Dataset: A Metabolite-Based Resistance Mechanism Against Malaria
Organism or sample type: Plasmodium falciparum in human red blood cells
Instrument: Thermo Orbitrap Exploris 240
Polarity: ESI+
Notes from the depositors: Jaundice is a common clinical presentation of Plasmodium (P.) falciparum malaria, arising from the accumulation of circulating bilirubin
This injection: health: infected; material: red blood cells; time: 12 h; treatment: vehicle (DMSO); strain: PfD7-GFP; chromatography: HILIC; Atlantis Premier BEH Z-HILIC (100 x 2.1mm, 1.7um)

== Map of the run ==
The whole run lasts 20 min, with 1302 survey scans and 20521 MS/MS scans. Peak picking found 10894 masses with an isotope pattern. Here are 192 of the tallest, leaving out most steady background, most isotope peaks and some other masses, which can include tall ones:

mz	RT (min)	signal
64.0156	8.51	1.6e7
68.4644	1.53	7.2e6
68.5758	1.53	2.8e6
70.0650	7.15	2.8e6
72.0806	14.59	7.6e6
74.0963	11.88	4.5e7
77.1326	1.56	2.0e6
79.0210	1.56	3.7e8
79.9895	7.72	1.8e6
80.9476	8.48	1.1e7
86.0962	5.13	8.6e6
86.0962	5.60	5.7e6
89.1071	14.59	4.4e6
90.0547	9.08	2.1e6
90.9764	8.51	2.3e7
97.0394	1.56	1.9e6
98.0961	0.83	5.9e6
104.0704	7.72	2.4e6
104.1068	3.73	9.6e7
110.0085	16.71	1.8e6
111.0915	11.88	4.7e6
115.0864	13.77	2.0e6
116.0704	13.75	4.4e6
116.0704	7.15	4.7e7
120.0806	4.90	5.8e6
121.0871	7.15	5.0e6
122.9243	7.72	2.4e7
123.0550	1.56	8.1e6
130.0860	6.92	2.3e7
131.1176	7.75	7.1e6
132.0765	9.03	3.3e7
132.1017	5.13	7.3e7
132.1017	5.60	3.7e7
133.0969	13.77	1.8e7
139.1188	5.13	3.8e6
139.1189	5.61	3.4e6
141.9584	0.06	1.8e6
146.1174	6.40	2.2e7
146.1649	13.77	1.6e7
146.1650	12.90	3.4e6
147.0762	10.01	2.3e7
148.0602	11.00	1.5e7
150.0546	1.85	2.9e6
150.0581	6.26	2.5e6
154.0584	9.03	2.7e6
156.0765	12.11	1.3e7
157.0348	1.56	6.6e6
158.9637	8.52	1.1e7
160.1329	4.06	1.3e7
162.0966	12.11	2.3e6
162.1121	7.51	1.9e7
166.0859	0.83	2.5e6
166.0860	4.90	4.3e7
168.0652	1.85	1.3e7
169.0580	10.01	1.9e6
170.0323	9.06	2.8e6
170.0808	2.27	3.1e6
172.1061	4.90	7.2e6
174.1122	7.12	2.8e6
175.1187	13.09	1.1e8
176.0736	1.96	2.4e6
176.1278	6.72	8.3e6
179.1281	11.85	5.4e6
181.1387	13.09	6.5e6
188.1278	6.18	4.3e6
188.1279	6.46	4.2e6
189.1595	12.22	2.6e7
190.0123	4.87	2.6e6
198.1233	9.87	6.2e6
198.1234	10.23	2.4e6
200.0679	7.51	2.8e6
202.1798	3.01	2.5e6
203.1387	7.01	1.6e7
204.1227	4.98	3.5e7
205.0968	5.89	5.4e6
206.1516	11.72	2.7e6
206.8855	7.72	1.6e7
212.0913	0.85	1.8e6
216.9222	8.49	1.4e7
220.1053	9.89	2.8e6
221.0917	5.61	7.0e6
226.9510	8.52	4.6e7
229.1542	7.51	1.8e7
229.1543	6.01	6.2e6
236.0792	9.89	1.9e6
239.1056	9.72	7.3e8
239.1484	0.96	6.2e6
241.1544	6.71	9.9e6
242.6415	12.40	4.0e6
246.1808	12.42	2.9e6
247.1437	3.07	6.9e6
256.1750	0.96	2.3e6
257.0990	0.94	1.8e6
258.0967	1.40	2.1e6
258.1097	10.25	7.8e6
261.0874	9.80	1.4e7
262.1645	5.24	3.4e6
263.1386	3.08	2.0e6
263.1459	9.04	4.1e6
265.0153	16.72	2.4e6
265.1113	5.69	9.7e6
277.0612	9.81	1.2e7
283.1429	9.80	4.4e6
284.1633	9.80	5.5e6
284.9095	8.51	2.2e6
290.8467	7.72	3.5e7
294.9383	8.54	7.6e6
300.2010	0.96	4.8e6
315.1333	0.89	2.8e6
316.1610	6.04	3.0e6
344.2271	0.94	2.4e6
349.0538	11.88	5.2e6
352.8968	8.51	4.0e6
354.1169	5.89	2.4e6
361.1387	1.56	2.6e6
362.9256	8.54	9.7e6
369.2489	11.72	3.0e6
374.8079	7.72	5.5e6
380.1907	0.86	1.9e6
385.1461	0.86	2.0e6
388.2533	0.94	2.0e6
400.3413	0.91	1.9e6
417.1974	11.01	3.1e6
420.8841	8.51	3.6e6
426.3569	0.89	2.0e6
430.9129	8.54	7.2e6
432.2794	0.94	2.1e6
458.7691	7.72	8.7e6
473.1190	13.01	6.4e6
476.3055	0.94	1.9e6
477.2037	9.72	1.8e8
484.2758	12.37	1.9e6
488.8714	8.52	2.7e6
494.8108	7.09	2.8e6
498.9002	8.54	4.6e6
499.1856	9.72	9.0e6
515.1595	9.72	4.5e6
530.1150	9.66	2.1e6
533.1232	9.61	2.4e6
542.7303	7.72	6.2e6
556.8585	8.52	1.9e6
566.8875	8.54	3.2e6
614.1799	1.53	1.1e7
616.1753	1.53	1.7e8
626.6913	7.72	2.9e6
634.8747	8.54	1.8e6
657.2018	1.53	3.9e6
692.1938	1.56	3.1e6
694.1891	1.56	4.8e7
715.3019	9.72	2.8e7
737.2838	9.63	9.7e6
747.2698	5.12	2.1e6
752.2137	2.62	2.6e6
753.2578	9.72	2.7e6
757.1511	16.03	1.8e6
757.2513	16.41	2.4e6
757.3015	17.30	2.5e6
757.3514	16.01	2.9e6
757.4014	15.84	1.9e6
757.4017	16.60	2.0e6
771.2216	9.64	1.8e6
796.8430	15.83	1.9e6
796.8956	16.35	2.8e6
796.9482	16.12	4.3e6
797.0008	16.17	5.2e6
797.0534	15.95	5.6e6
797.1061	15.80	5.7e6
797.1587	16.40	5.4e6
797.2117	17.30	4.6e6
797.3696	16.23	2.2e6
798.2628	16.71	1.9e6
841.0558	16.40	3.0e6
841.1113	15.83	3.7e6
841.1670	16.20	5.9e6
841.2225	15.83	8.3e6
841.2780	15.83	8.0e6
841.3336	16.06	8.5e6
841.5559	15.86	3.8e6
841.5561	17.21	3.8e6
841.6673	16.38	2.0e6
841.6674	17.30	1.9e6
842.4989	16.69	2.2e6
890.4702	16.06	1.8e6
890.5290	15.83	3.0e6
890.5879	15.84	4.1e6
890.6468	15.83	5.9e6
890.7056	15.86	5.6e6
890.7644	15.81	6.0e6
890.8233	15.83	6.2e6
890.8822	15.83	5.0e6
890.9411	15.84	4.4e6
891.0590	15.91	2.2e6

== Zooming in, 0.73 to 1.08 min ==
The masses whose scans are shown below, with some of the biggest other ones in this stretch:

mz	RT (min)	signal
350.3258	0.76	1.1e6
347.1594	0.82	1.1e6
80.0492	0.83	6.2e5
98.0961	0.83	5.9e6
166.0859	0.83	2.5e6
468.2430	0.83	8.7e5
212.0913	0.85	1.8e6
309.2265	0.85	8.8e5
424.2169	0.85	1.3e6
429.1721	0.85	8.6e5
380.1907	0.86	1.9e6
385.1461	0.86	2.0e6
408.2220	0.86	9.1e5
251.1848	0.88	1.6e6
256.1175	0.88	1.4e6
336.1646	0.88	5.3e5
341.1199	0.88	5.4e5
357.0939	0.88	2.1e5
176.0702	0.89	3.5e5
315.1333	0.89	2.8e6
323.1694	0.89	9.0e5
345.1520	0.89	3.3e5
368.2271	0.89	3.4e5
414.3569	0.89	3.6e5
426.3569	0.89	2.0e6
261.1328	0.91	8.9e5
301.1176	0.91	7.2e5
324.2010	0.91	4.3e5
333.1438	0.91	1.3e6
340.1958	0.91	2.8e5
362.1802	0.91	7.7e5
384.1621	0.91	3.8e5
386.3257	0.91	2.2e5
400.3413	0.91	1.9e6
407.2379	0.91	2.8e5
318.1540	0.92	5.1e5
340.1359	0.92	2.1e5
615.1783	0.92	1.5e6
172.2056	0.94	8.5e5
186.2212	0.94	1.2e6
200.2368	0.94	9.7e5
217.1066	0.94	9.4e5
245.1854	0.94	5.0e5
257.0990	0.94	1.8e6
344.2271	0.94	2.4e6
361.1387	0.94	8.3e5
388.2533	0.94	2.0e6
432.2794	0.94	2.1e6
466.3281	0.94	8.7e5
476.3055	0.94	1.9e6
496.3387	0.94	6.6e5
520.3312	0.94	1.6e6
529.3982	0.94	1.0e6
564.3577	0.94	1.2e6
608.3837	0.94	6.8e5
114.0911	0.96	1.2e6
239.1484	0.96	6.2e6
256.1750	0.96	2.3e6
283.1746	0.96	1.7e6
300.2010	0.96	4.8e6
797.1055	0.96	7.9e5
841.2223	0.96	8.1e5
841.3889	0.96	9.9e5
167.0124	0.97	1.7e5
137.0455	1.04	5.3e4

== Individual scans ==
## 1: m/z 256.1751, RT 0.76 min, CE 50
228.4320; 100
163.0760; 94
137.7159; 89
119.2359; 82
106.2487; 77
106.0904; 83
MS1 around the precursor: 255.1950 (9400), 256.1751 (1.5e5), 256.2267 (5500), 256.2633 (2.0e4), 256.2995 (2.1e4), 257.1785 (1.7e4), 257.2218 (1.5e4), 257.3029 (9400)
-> Composition C10H26NO6+; not identified further. Another ion of the same compound would help confirm this. Some main peaks are unassigned, so the spectrum may be mixed.

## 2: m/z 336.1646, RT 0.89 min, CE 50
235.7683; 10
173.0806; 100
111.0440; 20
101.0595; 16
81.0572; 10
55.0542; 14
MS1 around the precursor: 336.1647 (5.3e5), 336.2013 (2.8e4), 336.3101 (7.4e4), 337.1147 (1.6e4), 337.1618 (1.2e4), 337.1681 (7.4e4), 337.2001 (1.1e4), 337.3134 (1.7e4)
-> Composition C14H26NO8+; not identified further. Confidence 1.00.
Peak formulas, by exact mass: m/z 173.0806 C8H13O4+ loss of C6H13NO4 | m/z 111.0440 C6H7O2+ | m/z 101.0595 C5H9O2+ | m/z 55.0542 C4H7+

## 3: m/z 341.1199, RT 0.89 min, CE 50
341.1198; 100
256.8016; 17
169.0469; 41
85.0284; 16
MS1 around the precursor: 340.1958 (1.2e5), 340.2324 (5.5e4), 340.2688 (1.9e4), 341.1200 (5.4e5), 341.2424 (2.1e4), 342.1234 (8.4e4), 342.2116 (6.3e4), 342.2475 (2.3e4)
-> Comes out with scan 2, and the two masses fit one molecule, C14H22O8, as [M+NH4]+ there and [M+Na]+ here. The ion is then C14H22NaO8+.
Chance of each structure for C14H22O8 [M+Na]+: Musacin C, CC=CC(O)C(O)C=CC(=O)OCC(CO)C(O)C(=O)OC: 0.28 | not listed: 0.72
Peak formulas, by exact mass: m/z 341.1198 C14H22NaO8+ precursor | m/z 169.0469 C6H10NaO4+ loss of C8H12O4 | m/z 85.0284 C4H5O2+

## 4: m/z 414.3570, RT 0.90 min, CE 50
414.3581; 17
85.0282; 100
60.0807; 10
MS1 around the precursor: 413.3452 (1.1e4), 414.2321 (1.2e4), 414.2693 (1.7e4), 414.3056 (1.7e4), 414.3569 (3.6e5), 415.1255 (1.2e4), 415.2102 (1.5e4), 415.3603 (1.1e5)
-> Composition C24H48NO4+; not identified further. Confidence 0.98.
Peak formulas, by exact mass: m/z 414.3581 C24H48NO4+ precursor | m/z 85.0282 C4H5O2+ | m/z 60.0807 C3H10N+

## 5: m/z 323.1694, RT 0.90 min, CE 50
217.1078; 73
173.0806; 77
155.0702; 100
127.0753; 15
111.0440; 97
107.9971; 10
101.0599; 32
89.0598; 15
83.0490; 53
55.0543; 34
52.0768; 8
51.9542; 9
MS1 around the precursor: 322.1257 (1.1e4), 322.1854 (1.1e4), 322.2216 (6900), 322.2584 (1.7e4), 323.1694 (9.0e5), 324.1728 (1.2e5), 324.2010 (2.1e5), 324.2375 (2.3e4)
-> Composition C14H27O8+; not identified further. Confidence 0.98. Likely class: Fatty Acyls.
Peak formulas, by exact mass: m/z 217.1078 C10H17O5+ loss of C4H10O3 | m/z 173.0806 C8H13O4+ loss of C6H14O4 | m/z 155.0702 C8H11O3+ | m/z 127.0753 C7H11O2+ loss of C7H16O6 | m/z 111.0440 C6H7O2+ | m/z 101.0599 C5H9O2+ | m/z 89.0598 C4H9O2+ | m/z 83.0490 C5H7O+ | m/z 55.0543 C4H7+

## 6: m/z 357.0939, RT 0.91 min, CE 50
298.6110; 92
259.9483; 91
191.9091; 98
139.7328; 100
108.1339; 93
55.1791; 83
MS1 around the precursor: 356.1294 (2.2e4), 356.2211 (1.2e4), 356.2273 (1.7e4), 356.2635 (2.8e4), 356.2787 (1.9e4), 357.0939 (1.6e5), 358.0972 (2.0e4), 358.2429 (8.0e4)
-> Comes out with scan 2, and the two masses fit one molecule, C14H22O8, as [M+NH4]+ there and [M+K]+ here. So this ion is probably C14H22KO8+.

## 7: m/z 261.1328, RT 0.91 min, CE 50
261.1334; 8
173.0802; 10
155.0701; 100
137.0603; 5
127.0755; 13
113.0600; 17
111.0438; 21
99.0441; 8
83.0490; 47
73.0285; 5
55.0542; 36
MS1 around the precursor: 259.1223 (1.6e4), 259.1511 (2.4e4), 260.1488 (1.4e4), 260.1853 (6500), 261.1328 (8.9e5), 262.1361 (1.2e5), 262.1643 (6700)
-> Composition C12H21O6+; not identified further. Confidence 0.99.
Peak formulas, by exact mass: m/z 261.1334 C12H21O6+ precursor | m/z 173.0802 C8H13O4+ loss of C4H8O2 | m/z 155.0701 C8H11O3+ loss of C4H10O3 | m/z 137.0603 C8H9O2+ | m/z 127.0755 C7H11O2+ loss of C5H10O4 | m/z 113.0600 C6H9O2+ loss of C6H12O4 | m/z 111.0438 C6H7O2+ loss of C6H14O4 | m/z 99.0441 C5H7O2+ loss of C7H14O4 | m/z 83.0490 C5H7O+ loss of C7H14O5 | m/z 73.0285 C3H5O2+ loss of C9H16O4 | m/z 55.0542 C4H7+

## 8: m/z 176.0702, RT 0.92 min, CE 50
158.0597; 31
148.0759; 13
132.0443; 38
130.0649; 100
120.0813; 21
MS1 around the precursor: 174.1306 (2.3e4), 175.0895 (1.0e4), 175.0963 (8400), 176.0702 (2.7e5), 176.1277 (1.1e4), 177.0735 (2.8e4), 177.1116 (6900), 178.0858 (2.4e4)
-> C10H10NO2+; most likely C10H9NO2 as [M+H]+. No structure assigned. Confidence 0.92.
Peak formulas, by exact mass: m/z 158.0597 C10H8NO+ loss of H2O | m/z 148.0759 C9H10NO+ loss of CO | m/z 132.0443 C8H6NO+ loss of C2H4O | m/z 130.0649 C9H8N+ loss of CH2O2 | m/z 120.0813 C8H10N+ loss of C2O2

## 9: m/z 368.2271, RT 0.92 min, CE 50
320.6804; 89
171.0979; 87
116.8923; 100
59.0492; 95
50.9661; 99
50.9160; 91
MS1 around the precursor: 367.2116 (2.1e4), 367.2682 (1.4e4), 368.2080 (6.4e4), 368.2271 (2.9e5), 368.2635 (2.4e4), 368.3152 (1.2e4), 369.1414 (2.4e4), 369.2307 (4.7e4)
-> Tentative composition C16H34NO8+. Another ion of the same compound would help confirm this. Some main peaks are unassigned, so the spectrum may be mixed.

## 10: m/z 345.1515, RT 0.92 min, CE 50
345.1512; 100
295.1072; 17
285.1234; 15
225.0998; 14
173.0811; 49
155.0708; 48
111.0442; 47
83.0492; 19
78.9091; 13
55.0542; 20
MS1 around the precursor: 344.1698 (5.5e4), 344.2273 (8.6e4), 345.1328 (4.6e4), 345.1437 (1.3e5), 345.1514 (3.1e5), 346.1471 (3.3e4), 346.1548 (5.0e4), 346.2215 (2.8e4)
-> Composition C14H26NaO8+; not identified further. Confidence 0.96. Likely class: Fatty Acyls. Another ion of the same compound would help confirm this.
Peak formulas, by exact mass: m/z 345.1512 C14H26NaO8+ precursor | m/z 173.0811 C8H13O4+ loss of C6H13NaO4 | m/z 155.0708 C8H11O3+ | m/z 111.0442 C6H7O2+ | m/z 83.0492 C5H7O+ | m/z 55.0542 C4H7+

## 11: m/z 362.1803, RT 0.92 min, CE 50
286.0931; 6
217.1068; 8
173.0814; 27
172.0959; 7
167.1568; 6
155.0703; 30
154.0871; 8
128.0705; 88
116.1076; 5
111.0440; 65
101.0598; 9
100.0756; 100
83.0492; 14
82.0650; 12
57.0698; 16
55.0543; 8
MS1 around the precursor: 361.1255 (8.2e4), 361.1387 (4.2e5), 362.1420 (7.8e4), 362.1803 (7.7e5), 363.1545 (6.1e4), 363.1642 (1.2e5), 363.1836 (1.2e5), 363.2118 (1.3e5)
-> Composition C16H28NO8+; not identified further. Confidence 0.99. Likely class: Carboxylic acids and derivatives.
Peak formulas, by exact mass: m/z 217.1068 C10H17O5+ loss of C6H11NO3 | m/z 173.0814 C8H13O4+ loss of C8H15NO4 | m/z 172.0959 C8H14NO3+ loss of C8H14O5 | m/z 155.0703 C8H11O3+ | m/z 154.0871 C8H12NO2+ | m/z 128.0705 C6H10NO2+ | m/z 116.1076 C6H14NO+ | m/z 111.0440 C6H7O2+ | m/z 101.0598 C5H9O2+ | m/z 100.0756 C5H10NO+ | m/z 83.0492 C5H7O+ | m/z 82.0650 C5H8N+ | m/z 57.0698 C4H9+ | m/z 55.0543 C4H7+

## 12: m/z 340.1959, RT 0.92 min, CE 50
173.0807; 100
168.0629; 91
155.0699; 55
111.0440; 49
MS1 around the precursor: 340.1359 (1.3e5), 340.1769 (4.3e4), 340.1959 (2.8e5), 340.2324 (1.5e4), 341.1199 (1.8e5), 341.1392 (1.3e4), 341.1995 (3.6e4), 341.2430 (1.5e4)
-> Appears at about the same time as scan 10, and together they fit one molecule, C14H26O8, as [M+Na]+ there and [M+NH4]+ here. That would make the ion C14H30NO8+.
Chance of each structure for C14H26O8 [M+NH4]+: bis[2-(2-hydroxyethoxy)ethyl] hexanedioate, O=C(CCCCC(=O)OCCOCCO)OCCOCCO: 0.44 | O=C(O)CCCCC(=O)OCCOCCOCCOCCO: 0.07 | not listed: 0.49
Peak formulas, by exact mass: m/z 173.0807 C8H13O4+ | m/z 155.0699 C8H11O3+ | m/z 111.0440 C6H7O2+

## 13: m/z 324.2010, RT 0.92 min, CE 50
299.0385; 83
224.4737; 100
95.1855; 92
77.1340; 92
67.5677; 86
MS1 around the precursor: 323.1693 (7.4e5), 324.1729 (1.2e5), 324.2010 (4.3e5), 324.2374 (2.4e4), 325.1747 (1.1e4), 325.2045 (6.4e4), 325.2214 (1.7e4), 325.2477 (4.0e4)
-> Tentative composition C14H30NO7+. Another ion of the same compound would help confirm this. Some main peaks are unassigned, so the spectrum may be mixed.

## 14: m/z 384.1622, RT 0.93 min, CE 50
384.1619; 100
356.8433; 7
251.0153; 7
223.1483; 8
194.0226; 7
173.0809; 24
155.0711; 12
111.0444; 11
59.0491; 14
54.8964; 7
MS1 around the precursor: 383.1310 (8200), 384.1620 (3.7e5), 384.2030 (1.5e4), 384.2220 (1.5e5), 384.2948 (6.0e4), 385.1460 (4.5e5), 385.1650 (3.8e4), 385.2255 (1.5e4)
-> C16H27NNaO8+; most likely C16H27NO8 as [M+Na]+. No structure assigned. Another ion of the same compound would help confirm this. Confidence 0.92.
Peak formulas, by exact mass: m/z 384.1619 C16H27NNaO8+ precursor | m/z 173.0809 C8H13O4+ | m/z 155.0711 C8H11O3+ | m/z 111.0444 C6H7O2+ | m/z 59.0491 C3H7O+

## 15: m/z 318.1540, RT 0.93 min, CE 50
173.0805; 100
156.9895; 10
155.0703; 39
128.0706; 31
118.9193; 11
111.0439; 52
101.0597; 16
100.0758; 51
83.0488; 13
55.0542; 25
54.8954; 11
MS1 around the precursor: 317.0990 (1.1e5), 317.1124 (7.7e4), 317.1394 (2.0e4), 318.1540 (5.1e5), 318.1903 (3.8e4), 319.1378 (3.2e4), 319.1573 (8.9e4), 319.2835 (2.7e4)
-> Tentative composition C14H24NO7+. Confidence 0.73.
Peak formulas, by exact mass: m/z 173.0805 C8H13O4+ loss of C6H11NO3 | m/z 155.0703 C8H11O3+ loss of C6H13NO4 | m/z 128.0706 C6H10NO2+ loss of C8H14O5 | m/z 111.0439 C6H7O2+ | m/z 101.0597 C5H9O2+ | m/z 100.0758 C5H10NO+ | m/z 83.0488 C5H7O+ | m/z 55.0542 C4H7+

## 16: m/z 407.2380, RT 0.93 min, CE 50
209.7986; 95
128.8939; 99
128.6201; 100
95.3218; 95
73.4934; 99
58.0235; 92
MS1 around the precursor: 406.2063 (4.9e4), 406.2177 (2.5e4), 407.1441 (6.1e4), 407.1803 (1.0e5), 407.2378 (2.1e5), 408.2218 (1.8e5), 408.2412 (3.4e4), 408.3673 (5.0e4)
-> Tentative composition C18H35N2O8+. Another ion of the same compound would help confirm this. Some main peaks are unassigned, so the spectrum may be mixed. The spectrum may be mixed.

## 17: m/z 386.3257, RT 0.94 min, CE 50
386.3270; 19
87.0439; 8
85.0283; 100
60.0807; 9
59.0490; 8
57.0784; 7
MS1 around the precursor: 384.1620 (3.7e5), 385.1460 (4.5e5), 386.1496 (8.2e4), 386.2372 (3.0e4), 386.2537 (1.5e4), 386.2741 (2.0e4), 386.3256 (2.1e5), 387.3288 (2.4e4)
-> Composition C22H44NO4+; not identified further. Confidence 0.98.
Peak formulas, by exact mass: m/z 386.3270 C22H44NO4+ precursor | m/z 87.0439 C4H7O2+ | m/z 85.0283 C4H5O2+ | m/z 60.0807 C3H10N+ | m/z 59.0490 C3H7O+

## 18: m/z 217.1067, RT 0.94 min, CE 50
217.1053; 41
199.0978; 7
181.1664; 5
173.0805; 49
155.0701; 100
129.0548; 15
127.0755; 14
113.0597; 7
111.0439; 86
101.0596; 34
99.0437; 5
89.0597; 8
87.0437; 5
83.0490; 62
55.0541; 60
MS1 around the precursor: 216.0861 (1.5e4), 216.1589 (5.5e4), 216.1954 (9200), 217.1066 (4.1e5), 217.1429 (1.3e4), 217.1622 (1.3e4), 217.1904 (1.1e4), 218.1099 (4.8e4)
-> Composition C10H17O5+; not identified further. Confidence 0.90.
Peak formulas, by exact mass: m/z 217.1053 C10H17O5+ precursor | m/z 173.0805 C8H13O4+ loss of C2H4O | m/z 155.0701 C8H11O3+ loss of C2H6O2 | m/z 129.0548 C6H9O3+ loss of C4H8O2 | m/z 127.0755 C7H11O2+ loss of C3H6O3 | m/z 113.0597 C6H9O2+ loss of C4H8O3 | m/z 111.0439 C6H7O2+ loss of C4H10O3 | m/z 101.0596 C5H9O2+ loss of C5H8O3 | m/z 99.0437 C5H7O2+ loss of C5H10O3 | m/z 89.0597 C4H9O2+ loss of C6H8O3 | m/z 87.0437 C4H7O2+ loss of C6H10O3 | m/z 83.0490 C5H7O+ loss of C5H10O4 | m/z 55.0541 C4H7+ loss of C6H10O5

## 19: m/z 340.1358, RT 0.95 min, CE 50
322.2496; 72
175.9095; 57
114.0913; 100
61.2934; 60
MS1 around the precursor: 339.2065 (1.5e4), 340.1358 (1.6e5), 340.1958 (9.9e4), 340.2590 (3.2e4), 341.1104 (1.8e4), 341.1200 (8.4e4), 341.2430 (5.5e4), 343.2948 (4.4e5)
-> Tentative composition C14H23NNaO7+. Another ion of the same compound would help confirm this. Some main peaks are unassigned, so the spectrum may be mixed.

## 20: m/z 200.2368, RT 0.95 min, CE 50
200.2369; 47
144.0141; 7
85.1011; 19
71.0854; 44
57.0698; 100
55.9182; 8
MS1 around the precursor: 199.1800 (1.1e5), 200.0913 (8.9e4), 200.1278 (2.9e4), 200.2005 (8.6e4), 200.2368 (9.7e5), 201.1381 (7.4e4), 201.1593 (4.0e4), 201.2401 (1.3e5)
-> Composition C13H30N+; not identified further. Confidence 1.00. Likely class: Organonitrogen compounds.
Peak formulas, by exact mass: m/z 200.2369 C13H30N+ precursor | m/z 85.1011 C6H13+ loss of C7H17N | m/z 71.0854 C5H11+ loss of C8H19N | m/z 57.0698 C4H9+ loss of C9H21N

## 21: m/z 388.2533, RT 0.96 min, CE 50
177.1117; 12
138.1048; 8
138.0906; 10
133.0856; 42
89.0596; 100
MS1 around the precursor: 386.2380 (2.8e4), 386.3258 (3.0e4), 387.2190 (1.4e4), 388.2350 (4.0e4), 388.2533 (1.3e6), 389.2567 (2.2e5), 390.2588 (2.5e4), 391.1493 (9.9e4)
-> C16H34O9, seen as [M+NH4]+; assigned to Octaethylene glycol, OCCOCCOCCOCCOCCOCCOCCOCCO. Confidence 0.90.
Chance of each structure for C16H34O9 [M+NH4]+: Octaethylene glycol, OCCOCCOCCOCCOCCOCCOCCOCCO: 0.90 | not listed: 0.10
Peak formulas, by exact mass: m/z 177.1117 C8H17O4+ from *CCOCCOCCOCCO | m/z 133.0856 C6H13O3+ from *CCOCCOCCO | m/z 89.0596 C4H9O2+ from *CCOCCO

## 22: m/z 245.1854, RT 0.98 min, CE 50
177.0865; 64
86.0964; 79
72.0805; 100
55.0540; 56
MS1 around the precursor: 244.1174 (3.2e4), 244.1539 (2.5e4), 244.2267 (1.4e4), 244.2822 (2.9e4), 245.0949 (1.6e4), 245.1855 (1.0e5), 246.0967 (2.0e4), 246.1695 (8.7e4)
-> C12H25N2O3+; most likely C12H24N2O3 as [M+H]+. No structure assigned. Confidence 0.91.
Peak formulas, by exact mass: m/z 86.0964 C5H12N+ loss of C7H13NO3 | m/z 72.0805 C4H10N+ loss of C8H15NO3 | m/z 55.0540 C4H7+ loss of C8H18N2O3

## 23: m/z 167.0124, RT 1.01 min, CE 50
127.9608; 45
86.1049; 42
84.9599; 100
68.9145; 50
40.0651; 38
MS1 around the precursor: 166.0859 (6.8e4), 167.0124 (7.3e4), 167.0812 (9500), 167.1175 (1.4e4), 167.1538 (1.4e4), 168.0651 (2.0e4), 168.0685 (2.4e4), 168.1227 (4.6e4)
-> Likely inorganic or metal-containing ion. Confidence 0.65.

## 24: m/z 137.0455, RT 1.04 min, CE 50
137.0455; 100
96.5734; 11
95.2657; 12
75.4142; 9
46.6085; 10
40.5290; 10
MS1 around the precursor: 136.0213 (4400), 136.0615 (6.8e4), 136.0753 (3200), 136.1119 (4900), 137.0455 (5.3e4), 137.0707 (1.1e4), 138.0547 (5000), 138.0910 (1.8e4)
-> Tentative composition C5H5N4O+. A better scan would help confirm this.

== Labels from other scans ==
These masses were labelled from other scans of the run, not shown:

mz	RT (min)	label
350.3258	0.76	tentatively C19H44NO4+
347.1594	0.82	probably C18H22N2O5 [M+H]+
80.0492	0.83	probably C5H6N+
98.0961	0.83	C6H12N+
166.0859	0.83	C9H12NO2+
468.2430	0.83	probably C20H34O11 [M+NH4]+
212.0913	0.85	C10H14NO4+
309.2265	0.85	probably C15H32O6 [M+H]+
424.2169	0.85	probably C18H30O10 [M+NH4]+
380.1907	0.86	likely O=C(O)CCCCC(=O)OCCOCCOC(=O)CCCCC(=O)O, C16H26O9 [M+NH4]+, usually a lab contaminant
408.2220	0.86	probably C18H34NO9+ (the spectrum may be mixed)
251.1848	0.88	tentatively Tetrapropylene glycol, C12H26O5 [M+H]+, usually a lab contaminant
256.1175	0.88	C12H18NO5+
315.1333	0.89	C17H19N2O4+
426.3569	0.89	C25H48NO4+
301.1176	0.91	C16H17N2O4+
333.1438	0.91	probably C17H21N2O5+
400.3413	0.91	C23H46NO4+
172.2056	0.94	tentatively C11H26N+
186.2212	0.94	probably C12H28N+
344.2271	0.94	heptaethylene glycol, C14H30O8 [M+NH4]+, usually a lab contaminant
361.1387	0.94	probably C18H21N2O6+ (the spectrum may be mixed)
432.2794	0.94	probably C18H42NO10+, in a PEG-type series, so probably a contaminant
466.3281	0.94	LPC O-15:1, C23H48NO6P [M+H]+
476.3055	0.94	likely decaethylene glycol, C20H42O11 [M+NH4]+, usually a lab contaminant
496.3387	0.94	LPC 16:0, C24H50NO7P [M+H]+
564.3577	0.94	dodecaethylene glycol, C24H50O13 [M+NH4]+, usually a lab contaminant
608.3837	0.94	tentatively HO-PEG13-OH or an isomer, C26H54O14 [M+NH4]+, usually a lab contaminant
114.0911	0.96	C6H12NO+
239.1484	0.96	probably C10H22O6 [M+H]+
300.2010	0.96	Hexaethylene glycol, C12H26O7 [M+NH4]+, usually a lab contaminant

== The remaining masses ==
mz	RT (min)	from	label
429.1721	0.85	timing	probably [M+Na]+ of the molecule that gives 424.2169 (C18H30O10)
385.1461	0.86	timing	probably [M+Na]+ of the molecule that gives 380.1907 (likely O=C(O)CCCCC(=O)OCCOCCOC(=O)CCCCC(=O)O), usually a lab contaminant
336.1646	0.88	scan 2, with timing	probably [M+NH4]+ of the molecule that gives 341.1199 (C14H22O8)
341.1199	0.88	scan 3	C14H22NaO8+, which with 336.1646 and 357.0939 fits [M+Na]+ of C14H22O8
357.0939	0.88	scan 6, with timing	probably [M+K]+ of the molecule that gives 341.1199 (C14H22O8)
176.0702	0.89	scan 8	probably C10H9NO2 [M+H]+
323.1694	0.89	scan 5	C14H27O8+
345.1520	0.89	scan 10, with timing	probably [M+Na]+ of the molecule that gives 340.1958 (C14H26O8)
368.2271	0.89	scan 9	tentatively C16H34NO8+ (the spectrum may be mixed)
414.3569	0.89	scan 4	C24H48NO4+
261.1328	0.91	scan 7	C12H21O6+
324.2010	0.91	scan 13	tentatively C14H30NO7+ (the spectrum may be mixed)
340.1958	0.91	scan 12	probably C14H26O8 [M+NH4]+
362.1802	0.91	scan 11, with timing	probably [M+H]+ of the molecule that gives 384.1621 (C16H27NO8)
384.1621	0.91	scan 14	probably C16H27NO8 [M+Na]+
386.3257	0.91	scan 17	C22H44NO4+
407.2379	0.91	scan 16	tentatively C18H35N2O8+ (the spectrum may be mixed)
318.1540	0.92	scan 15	tentatively C14H24NO7+
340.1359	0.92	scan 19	tentatively C14H23NNaO7+ (the spectrum may be mixed)
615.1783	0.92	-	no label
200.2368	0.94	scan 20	C13H30N+
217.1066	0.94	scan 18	C10H17O5+
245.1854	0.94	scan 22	probably C12H24N2O3 [M+H]+
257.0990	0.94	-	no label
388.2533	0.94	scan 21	Octaethylene glycol, C16H34O9 [M+NH4]+, usually a lab contaminant
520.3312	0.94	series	probably an ethoxylated polymer, one of a series with steps of C2H4O
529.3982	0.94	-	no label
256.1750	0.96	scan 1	probably C10H26NO6+ (the spectrum may be mixed), in a PEG-type series, so probably a contaminant
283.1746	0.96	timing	probably [M+H]+ of the molecule that gives 300.2010 (Hexaethylene glycol), usually a lab contaminant
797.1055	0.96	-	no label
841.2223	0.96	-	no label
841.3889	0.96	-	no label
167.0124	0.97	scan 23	probably an inorganic or metal-containing ion
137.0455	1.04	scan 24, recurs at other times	tentatively C5H5N4O+ (perhaps background, or a peak's tail)

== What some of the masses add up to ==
- At 0.85 min, 2 masses probably come from one molecule, C18H30O10: 424.2169 [M+NH4]+ and 429.1721 [M+Na]+.
- At 0.86 min, 2 masses probably come from one molecule, likely O=C(O)CCCCC(=O)OCCOCCOC(=O)CCCCC(=O)O (C16H26O9), usually a lab contaminant: 380.1907 [M+NH4]+ and 385.1461 [M+Na]+.
- At 0.88 min, 3 masses probably come from one molecule, C14H22O8: 341.1199 [M+Na]+, 336.1646 [M+NH4]+ and 357.0939 [M+K]+.
- At 0.91 min, 2 masses probably come from one molecule, C16H27NO8: 384.1621 [M+Na]+ and 362.1802 [M+H]+.
- At 0.91 min, 2 masses probably come from one molecule, C14H26O8: 340.1958 [M+NH4]+ and 345.1520 [M+Na]+.
- At 0.96 min, 2 masses probably come from one molecule, Hexaethylene glycol (C12H26O7), usually a lab contaminant: 300.2010 [M+NH4]+ and 283.1746 [M+H]+.